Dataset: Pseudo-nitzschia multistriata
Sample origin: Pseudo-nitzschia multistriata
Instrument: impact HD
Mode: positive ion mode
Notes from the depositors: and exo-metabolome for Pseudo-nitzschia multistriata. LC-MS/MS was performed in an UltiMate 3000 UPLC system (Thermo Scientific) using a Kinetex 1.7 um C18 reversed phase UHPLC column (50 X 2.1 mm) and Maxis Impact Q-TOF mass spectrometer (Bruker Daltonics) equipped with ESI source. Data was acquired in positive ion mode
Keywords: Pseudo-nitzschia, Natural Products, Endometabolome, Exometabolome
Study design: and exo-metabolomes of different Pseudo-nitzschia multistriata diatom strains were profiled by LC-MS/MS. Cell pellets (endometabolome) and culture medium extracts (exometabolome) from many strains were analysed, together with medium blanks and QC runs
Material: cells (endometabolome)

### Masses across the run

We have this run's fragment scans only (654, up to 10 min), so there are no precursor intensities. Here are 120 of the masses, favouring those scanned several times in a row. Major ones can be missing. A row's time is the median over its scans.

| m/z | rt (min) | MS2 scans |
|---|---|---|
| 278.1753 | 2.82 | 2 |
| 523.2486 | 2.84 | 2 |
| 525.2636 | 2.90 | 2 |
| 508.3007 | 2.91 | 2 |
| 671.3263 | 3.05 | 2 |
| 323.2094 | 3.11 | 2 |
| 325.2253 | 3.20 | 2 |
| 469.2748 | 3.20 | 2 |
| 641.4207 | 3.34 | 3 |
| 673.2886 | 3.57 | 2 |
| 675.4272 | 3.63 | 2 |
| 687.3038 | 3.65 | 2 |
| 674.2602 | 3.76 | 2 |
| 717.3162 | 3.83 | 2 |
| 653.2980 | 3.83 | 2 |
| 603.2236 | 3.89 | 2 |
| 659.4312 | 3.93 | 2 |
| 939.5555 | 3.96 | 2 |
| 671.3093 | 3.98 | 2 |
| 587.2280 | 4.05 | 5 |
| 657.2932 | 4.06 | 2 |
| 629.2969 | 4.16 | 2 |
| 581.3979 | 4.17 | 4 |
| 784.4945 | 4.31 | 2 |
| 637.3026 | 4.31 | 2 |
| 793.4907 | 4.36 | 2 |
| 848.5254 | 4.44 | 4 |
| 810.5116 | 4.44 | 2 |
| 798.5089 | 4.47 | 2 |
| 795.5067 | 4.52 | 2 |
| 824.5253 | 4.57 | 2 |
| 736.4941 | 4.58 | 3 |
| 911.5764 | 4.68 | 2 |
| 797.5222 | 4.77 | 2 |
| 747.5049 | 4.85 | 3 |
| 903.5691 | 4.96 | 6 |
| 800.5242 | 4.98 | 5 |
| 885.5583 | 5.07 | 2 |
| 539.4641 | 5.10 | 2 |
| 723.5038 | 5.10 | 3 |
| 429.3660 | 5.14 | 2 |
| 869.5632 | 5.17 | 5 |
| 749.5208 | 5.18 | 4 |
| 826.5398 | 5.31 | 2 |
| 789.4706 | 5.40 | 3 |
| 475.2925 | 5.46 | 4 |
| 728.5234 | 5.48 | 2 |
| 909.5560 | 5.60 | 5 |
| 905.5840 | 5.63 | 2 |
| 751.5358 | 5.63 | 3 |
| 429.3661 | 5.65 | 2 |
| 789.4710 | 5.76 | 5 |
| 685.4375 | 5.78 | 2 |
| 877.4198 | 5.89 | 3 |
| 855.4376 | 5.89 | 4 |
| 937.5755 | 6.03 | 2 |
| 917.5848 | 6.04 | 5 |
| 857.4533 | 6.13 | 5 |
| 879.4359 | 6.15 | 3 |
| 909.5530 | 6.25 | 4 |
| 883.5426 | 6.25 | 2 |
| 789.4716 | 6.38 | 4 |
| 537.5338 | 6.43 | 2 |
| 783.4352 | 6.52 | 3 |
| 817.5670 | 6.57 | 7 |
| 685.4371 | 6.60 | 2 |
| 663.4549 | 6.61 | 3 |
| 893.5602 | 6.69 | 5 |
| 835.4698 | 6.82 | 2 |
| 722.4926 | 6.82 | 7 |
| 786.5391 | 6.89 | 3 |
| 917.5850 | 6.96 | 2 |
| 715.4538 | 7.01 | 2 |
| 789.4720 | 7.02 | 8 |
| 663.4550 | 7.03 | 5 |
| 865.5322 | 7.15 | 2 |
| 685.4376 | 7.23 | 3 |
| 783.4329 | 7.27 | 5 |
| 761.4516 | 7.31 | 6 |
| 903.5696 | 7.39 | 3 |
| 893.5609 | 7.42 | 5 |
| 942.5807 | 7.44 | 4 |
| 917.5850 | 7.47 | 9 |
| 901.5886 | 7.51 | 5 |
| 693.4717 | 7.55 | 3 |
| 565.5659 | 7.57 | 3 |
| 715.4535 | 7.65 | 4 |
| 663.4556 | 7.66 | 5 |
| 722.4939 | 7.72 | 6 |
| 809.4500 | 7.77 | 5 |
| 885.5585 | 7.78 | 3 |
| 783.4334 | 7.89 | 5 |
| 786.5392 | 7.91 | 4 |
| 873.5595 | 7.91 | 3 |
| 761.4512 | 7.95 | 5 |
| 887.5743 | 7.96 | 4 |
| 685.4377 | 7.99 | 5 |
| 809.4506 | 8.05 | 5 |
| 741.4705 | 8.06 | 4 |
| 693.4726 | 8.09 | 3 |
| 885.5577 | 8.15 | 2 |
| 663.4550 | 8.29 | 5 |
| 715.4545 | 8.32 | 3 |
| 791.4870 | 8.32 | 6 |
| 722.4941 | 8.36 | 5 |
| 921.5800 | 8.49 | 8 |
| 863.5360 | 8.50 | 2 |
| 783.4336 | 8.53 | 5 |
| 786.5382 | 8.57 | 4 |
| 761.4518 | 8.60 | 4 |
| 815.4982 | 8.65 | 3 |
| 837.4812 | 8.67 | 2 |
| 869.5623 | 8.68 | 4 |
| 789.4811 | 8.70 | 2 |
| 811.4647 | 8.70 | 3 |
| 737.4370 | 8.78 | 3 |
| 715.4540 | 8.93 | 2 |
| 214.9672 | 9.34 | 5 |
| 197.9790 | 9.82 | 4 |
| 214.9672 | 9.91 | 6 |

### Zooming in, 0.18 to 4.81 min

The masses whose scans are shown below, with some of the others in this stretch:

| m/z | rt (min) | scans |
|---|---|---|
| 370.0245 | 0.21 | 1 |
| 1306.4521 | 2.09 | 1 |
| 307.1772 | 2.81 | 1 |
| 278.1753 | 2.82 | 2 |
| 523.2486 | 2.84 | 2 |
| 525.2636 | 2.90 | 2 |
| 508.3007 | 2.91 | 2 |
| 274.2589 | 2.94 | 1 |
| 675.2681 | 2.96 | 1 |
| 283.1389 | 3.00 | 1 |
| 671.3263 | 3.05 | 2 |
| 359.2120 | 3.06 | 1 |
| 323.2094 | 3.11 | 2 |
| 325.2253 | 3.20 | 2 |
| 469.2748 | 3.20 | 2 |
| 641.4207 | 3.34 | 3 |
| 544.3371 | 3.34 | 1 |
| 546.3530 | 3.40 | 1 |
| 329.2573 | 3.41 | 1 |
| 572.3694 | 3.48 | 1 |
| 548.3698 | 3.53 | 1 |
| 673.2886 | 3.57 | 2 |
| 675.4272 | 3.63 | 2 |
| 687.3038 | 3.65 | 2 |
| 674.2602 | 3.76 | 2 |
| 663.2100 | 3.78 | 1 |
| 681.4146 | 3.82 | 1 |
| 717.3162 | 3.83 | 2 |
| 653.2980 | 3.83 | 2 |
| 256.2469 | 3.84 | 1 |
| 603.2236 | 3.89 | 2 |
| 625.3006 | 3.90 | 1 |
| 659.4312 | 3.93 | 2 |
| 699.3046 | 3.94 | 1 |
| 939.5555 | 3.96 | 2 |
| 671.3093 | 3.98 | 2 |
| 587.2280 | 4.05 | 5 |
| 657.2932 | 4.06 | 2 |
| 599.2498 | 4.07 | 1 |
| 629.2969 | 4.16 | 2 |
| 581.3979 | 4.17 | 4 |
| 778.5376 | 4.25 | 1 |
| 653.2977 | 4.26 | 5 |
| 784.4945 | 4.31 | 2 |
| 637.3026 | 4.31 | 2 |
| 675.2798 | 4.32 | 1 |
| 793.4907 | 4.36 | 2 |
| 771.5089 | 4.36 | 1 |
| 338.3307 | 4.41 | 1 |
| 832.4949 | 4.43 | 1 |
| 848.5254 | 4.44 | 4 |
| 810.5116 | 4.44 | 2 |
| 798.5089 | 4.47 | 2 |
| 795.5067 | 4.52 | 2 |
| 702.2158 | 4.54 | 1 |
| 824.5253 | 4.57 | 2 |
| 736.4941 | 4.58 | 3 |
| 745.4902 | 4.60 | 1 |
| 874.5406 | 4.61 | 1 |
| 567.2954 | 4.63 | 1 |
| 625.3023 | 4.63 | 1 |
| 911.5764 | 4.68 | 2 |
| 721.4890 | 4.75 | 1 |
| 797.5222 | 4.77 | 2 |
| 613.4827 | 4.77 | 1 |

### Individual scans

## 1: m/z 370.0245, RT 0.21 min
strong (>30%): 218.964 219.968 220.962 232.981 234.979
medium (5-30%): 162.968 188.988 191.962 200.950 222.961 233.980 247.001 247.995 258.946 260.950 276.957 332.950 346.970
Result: Reads as inorganic or metal-containing ion.

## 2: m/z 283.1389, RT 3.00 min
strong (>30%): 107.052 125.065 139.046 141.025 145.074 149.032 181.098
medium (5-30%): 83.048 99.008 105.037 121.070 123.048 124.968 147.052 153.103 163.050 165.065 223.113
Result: Fragments with one fitting formula: 163.050 C8H7N2O2+, 153.103 C8H13N2O+.

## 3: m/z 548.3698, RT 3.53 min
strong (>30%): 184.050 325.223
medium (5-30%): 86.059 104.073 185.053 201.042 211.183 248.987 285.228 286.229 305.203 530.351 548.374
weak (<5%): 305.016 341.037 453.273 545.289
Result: Candidate ion formulas, none certain: C26H56NNaO7P+ 0.12.

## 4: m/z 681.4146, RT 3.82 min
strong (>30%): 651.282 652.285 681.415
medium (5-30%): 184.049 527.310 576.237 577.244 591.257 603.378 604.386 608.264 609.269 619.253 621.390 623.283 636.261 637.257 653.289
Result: Tentative composition C42H58NaO6+. This spectrum alone may not be enough to confirm it. Much of the strong signal is not assigned to this ion.

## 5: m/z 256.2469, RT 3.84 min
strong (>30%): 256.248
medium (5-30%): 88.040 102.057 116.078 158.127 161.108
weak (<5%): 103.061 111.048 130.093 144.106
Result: Not annotated.

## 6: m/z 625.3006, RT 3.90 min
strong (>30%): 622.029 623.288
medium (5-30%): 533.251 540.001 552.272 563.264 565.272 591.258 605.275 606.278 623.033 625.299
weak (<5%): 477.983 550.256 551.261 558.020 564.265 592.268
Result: Tentative composition C36H41N4O6+. A better scan would help confirm this.

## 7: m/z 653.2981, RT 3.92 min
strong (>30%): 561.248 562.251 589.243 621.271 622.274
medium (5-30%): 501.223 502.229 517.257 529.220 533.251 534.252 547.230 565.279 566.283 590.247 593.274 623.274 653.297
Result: Likely formula C37H40N4O7 ([M+H]+, ion C37H41N4O7+).
Peak assignments: 502.229 C36H28N3+ | 529.220 C30H31N3O6+• | 533.251 C30H35N3O6+• | 547.230 C30H33N3O7+• | 561.248 C34H33N4O4+ (loss of C3H8O3) | 589.243 C35H33N4O5+ | 593.274 C35H37N4O5+ (loss of C2H4O2) | 621.271 C36H37N4O6+ (loss of CH4O) | 653.297 C37H41N4O7+ precursor
Structure candidates for C37H40N4O7 [M+H]+, most likely first: 0.08 C=Cc1c(C)c2cc3nc(c4c5nc(cc6[nH]c(cc1[nH]2)c(C)c6CC)C(C)=C5C(=O)OC4(OC)C(=O)OC)C(CCC(=O)OC)C3C | 0.03 C=Cc1c(C)c2cc3nc(c(C(=O)C(=O)OC)c4nc(cc5[nH]c(cc1[nH]2)c(C)c5CC)C(C)=C4C(=O)OC)C(CCC(=O)OC)C3C (in silico) | 0.89 other

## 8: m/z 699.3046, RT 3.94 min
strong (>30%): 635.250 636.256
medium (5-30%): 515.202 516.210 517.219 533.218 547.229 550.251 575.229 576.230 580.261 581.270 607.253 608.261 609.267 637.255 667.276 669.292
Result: Neutral losses: CH2O to 669.292, CH4O to 667.276.

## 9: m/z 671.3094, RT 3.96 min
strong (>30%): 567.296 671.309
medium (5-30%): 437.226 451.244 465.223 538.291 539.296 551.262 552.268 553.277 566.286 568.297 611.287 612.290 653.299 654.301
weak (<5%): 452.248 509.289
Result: Formula only (level 4): C35H42ClF3N6O2, [M+H]+.
Peak assignments: 552.268 C31H37ClF2N5+ | 553.277 C31H36F3N4O2+ | 611.287 C33H39ClF3N6+ (loss of C2H4O2) | 653.299 C35H41ClF3N6O+ (loss of H2O) | 671.309 C35H43ClF3N6O2+ precursor

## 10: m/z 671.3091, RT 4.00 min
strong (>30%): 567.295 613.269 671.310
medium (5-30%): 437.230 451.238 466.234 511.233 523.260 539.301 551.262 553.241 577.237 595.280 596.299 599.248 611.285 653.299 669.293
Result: Tentative composition C37H43N4O8+.
Peak assignments: 437.230 C25H31N3O4+• | 451.238 C30H31N2O2+ | 466.234 C26H32N3O5+ | 523.260 C33H35N2O4+ | 553.241 C29H35N3O8+• | 595.280 C36H39N2O6+ (loss of CH4N2O2) | 599.248 C33H35N4O7+ (loss of C4H8O) | 611.285 C35H39N4O6+ (loss of C2H4O2) | 613.269 C36H39NO8+• | 653.299 C37H41N4O7+ (loss of H2O) | 671.310 C37H43N4O8+ precursor

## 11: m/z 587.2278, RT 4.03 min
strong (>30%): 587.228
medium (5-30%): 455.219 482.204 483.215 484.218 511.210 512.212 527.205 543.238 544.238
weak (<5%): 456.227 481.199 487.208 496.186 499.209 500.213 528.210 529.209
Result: Neutral losses: C2H4O2 to 527.205. Candidate ion formulas, none certain: C26H39N2O11S+ 0.33.

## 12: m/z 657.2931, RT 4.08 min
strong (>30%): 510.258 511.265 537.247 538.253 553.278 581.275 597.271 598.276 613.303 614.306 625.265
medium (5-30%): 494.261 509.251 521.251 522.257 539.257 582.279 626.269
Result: Tentative composition C36H41N4O8+. Another ion of the same compound would help confirm this.
Peak assignments: 509.251 C28H35N3O6+• | 521.251 C29H35N3O6+• | 537.247 C31H37O8+ | 538.253 C29H36N3O7+ | 581.275 C34H37N4O5+ (loss of C2H4O3) | 597.271 C34H37N4O6+ (loss of C2H4O2) | 613.303 C35H41N4O6+ (loss of CO2) | 625.265 C35H37N4O7+ (loss of CH4O)

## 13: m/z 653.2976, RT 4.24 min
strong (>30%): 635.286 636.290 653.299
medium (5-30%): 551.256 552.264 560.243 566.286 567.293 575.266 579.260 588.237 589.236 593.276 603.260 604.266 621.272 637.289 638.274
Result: Likely formula C37H40N4O7 ([M+H]+, ion C37H41N4O7+).
Peak assignments: 560.243 C36H34NO5+ (loss of CH7N3O2) | 575.266 C35H35N4O4+ (loss of C2H6O3) | 579.260 C34H35N4O5+ (loss of C3H6O2) | 593.276 C35H37N4O5+ (loss of C2H4O2) | 603.260 C36H35N4O5+ | 604.266 C36H36N4O5+• | 621.272 C36H37N4O6+ (loss of CH4O) | 635.286 C37H39N4O6+ (loss of H2O) | 653.299 C37H41N4O7+ precursor

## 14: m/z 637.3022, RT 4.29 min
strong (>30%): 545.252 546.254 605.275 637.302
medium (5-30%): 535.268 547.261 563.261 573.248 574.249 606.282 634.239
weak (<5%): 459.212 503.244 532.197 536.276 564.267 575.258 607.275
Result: Likely formula C37H40N4O6 ([M+H]+, ion C37H41N4O6+). Class: Tetrapyrroles and derivatives.
Peak assignments: 535.268 C30H37N3O6+• | 545.252 C31H35N3O6+• | 573.248 C35H33N4O4+ | 605.275 C36H37N4O5+ (loss of CH4O) | 606.282 C36H38N4O5+• | 637.302 C37H41N4O6+ precursor
Structure candidates for C37H40N4O6 [M+H]+, most likely first: 0.33 C=Cc1c(C)c2cc3[nH]c(cc4nc(c(CC(=O)OC)c5nc(cc1[nH]2)C(C)=C5C(=O)OC)C(CCC(=O)OC)C4C)c(C)c3C=C | 0.03 C=Cc1cc2cc3[nH]c(cc4nc(cc5nc(cc1[nH]2)C(C)=C5CCC(=O)OC)C(CCC(=O)OC)=C4C)c(C)c3CCC(=O)OC | 0.64 other

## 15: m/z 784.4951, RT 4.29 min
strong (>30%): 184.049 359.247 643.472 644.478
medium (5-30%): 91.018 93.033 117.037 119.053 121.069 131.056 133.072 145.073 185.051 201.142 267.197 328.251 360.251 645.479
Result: [M+H]+ of PE 40:10, C45H70NO8P (rule-based lipid annotation).
Peak assignments: 93.033 C6H5O+ | 643.472 C43H63O4+

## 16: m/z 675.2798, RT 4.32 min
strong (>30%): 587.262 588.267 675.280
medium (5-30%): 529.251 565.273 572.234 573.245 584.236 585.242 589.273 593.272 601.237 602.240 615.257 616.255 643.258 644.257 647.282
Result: Elutes with scan 13, and the two masses fit one molecule, C37H40N4O7, as [M+H]+ there and [M+Na]+ here. So this ion is probably C37H40N4NaO7+.

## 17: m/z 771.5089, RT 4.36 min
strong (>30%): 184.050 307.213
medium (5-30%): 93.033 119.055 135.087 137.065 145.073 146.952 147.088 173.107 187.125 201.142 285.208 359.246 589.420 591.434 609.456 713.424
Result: Neutral losses: C6H10O5 to 609.456. Fragments with one fitting formula: 93.033 C6H5O+.

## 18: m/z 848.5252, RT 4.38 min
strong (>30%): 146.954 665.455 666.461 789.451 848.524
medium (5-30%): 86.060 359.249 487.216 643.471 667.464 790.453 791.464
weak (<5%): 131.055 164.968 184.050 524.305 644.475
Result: Neutral losses: C3H9N to 789.451. Fragments with one fitting formula: 86.060 C4H8NO+.

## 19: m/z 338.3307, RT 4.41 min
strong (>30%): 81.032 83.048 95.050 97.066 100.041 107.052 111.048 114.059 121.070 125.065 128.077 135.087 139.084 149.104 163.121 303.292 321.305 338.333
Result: No confident match or formula.

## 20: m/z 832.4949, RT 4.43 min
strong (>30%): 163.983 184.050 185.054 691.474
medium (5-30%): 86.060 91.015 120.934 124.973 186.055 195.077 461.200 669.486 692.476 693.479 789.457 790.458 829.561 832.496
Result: Neutral losses: C2H8NO4P to 691.474. Fragments with one fitting formula: 86.060 C4H8NO+.

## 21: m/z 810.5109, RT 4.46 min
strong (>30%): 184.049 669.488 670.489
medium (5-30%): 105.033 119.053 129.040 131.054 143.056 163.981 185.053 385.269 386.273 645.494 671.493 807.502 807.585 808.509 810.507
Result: Fragments are those of a phosphatidylethanolamine. Mass fits PE 42:11, C47H72NO8P, as [M+H]+.
Peak assignments: 105.033 C7H5O+ | 669.488 C45H65O4+ | 810.507 C47H73NO8P+ precursor

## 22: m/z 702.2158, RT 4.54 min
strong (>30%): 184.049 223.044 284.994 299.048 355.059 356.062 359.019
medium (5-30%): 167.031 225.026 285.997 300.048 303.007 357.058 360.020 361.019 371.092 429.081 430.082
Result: Candidate ion formulas, none certain: C35H40BrF3N3O4+ 0.83; C35H37NNaO13+ 0.09. If right, neutral C35H39BrF3N3O4, [M+H]+. If C35H40BrF3N3O4+: fragments: 371.092 C17H22BrF2N2+, 300.048 C13H9F3NO4+, 223.044 C7H16BrN2O+.

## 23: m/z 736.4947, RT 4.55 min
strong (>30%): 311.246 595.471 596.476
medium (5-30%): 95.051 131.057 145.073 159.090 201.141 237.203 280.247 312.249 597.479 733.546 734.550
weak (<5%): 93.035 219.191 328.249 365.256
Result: Level 3: PE 36:6 | C41H70NO8P | [M+H]+.
Peak assignments: 328.249 C18H34NO4+ | 595.471 C39H63O4+

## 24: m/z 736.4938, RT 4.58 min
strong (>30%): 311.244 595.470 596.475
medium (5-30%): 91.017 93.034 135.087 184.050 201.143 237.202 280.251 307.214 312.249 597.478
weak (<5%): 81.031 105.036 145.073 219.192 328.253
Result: phosphatidylethanolamine; PE 36:6; C41H70NO8P; [M+H]+.
Peak assignments: 93.034 C6H5O+

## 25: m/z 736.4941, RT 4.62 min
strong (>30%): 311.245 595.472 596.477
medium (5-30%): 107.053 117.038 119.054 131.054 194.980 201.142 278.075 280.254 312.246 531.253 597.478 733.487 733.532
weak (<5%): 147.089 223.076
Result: Lipid: PE 36:6 (C41H70NO8P, [M+H]+).
Peak assignments: 223.076 C15H11O2+ | 595.472 C39H63O4+

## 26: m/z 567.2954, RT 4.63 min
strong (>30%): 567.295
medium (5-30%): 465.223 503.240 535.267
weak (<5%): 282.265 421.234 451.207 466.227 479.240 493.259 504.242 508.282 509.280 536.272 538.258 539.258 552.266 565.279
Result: Tentative composition C31H44NaO8+. A better scan would help confirm this.

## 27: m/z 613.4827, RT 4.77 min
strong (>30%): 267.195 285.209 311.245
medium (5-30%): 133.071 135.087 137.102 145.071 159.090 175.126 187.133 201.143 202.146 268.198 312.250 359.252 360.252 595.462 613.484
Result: No confident match or formula.

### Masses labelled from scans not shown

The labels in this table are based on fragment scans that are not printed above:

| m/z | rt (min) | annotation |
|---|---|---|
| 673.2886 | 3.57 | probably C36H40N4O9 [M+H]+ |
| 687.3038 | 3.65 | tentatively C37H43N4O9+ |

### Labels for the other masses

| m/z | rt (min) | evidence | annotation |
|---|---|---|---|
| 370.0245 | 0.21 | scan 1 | probably an inorganic or metal-containing ion |
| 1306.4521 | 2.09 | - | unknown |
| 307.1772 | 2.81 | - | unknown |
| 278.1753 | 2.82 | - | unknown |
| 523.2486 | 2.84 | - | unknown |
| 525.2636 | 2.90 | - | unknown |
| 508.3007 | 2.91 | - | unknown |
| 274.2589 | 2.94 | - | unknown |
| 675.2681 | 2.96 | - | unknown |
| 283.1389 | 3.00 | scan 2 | unknown |
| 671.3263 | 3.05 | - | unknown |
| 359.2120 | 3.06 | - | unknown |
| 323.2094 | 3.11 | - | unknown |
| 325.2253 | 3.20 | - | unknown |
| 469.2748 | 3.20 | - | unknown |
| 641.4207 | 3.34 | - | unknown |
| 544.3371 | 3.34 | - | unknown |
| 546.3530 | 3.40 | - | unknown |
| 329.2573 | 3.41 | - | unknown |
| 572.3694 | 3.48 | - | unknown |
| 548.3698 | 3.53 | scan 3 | unknown |
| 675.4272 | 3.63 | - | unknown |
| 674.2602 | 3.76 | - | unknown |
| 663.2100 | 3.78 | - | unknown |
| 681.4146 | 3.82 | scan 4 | tentatively C42H58NaO6+ (the spectrum may be mixed) |
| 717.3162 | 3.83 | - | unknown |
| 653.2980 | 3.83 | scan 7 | probably C37H40N4O7 [M+H]+ |
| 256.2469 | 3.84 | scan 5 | unknown |
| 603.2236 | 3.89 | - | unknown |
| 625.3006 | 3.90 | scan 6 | tentatively C36H41N4O6+ |
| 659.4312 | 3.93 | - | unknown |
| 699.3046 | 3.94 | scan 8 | unknown |
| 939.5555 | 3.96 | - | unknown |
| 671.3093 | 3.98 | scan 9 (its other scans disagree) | probably C35H42ClF3N6O2 [M+H]+ |
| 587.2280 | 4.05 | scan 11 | unknown |
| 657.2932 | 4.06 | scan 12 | tentatively C36H41N4O8+ |
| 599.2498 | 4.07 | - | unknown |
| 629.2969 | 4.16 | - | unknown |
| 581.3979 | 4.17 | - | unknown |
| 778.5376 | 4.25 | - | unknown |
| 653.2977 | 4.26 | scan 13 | probably C37H40N4O7 [M+H]+ |
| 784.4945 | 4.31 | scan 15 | PE 40:10, C45H70NO8P [M+H]+ |
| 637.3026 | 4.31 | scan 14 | probably C37H40N4O6 [M+H]+ |
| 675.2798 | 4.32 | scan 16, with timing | probably [M+Na]+ of the molecule that gives 653.2977 (C37H40N4O7) |
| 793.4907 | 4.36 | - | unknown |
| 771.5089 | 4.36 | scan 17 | unknown |
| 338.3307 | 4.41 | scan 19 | unknown |
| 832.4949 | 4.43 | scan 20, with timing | probably [M+Na]+ of the molecule that gives 810.5116 (PE 42:11) |
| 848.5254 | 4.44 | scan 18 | unknown |
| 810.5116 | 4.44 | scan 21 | PE 42:11, C47H72NO8P [M+H]+ |
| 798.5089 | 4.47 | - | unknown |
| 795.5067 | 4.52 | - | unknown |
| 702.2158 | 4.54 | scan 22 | unknown |
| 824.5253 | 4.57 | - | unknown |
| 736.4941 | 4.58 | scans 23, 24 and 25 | PE 36:6, C41H70NO8P [M+H]+ |
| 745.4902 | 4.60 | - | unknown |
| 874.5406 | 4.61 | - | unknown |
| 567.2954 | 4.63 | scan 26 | tentatively C31H44NaO8+ |
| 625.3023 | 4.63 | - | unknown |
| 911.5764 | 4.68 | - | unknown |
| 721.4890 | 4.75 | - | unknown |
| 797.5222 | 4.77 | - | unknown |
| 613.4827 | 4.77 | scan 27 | unknown |

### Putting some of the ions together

- At 4.26 min, 2 masses probably come from one molecule, C37H40N4O7: 653.2977 [M+H]+ and 675.2798 [M+Na]+.
- At 4.44 min, 2 masses probably come from one molecule, PE 42:11 (C47H72NO8P): 810.5116 [M+H]+ and 832.4949 [M+Na]+.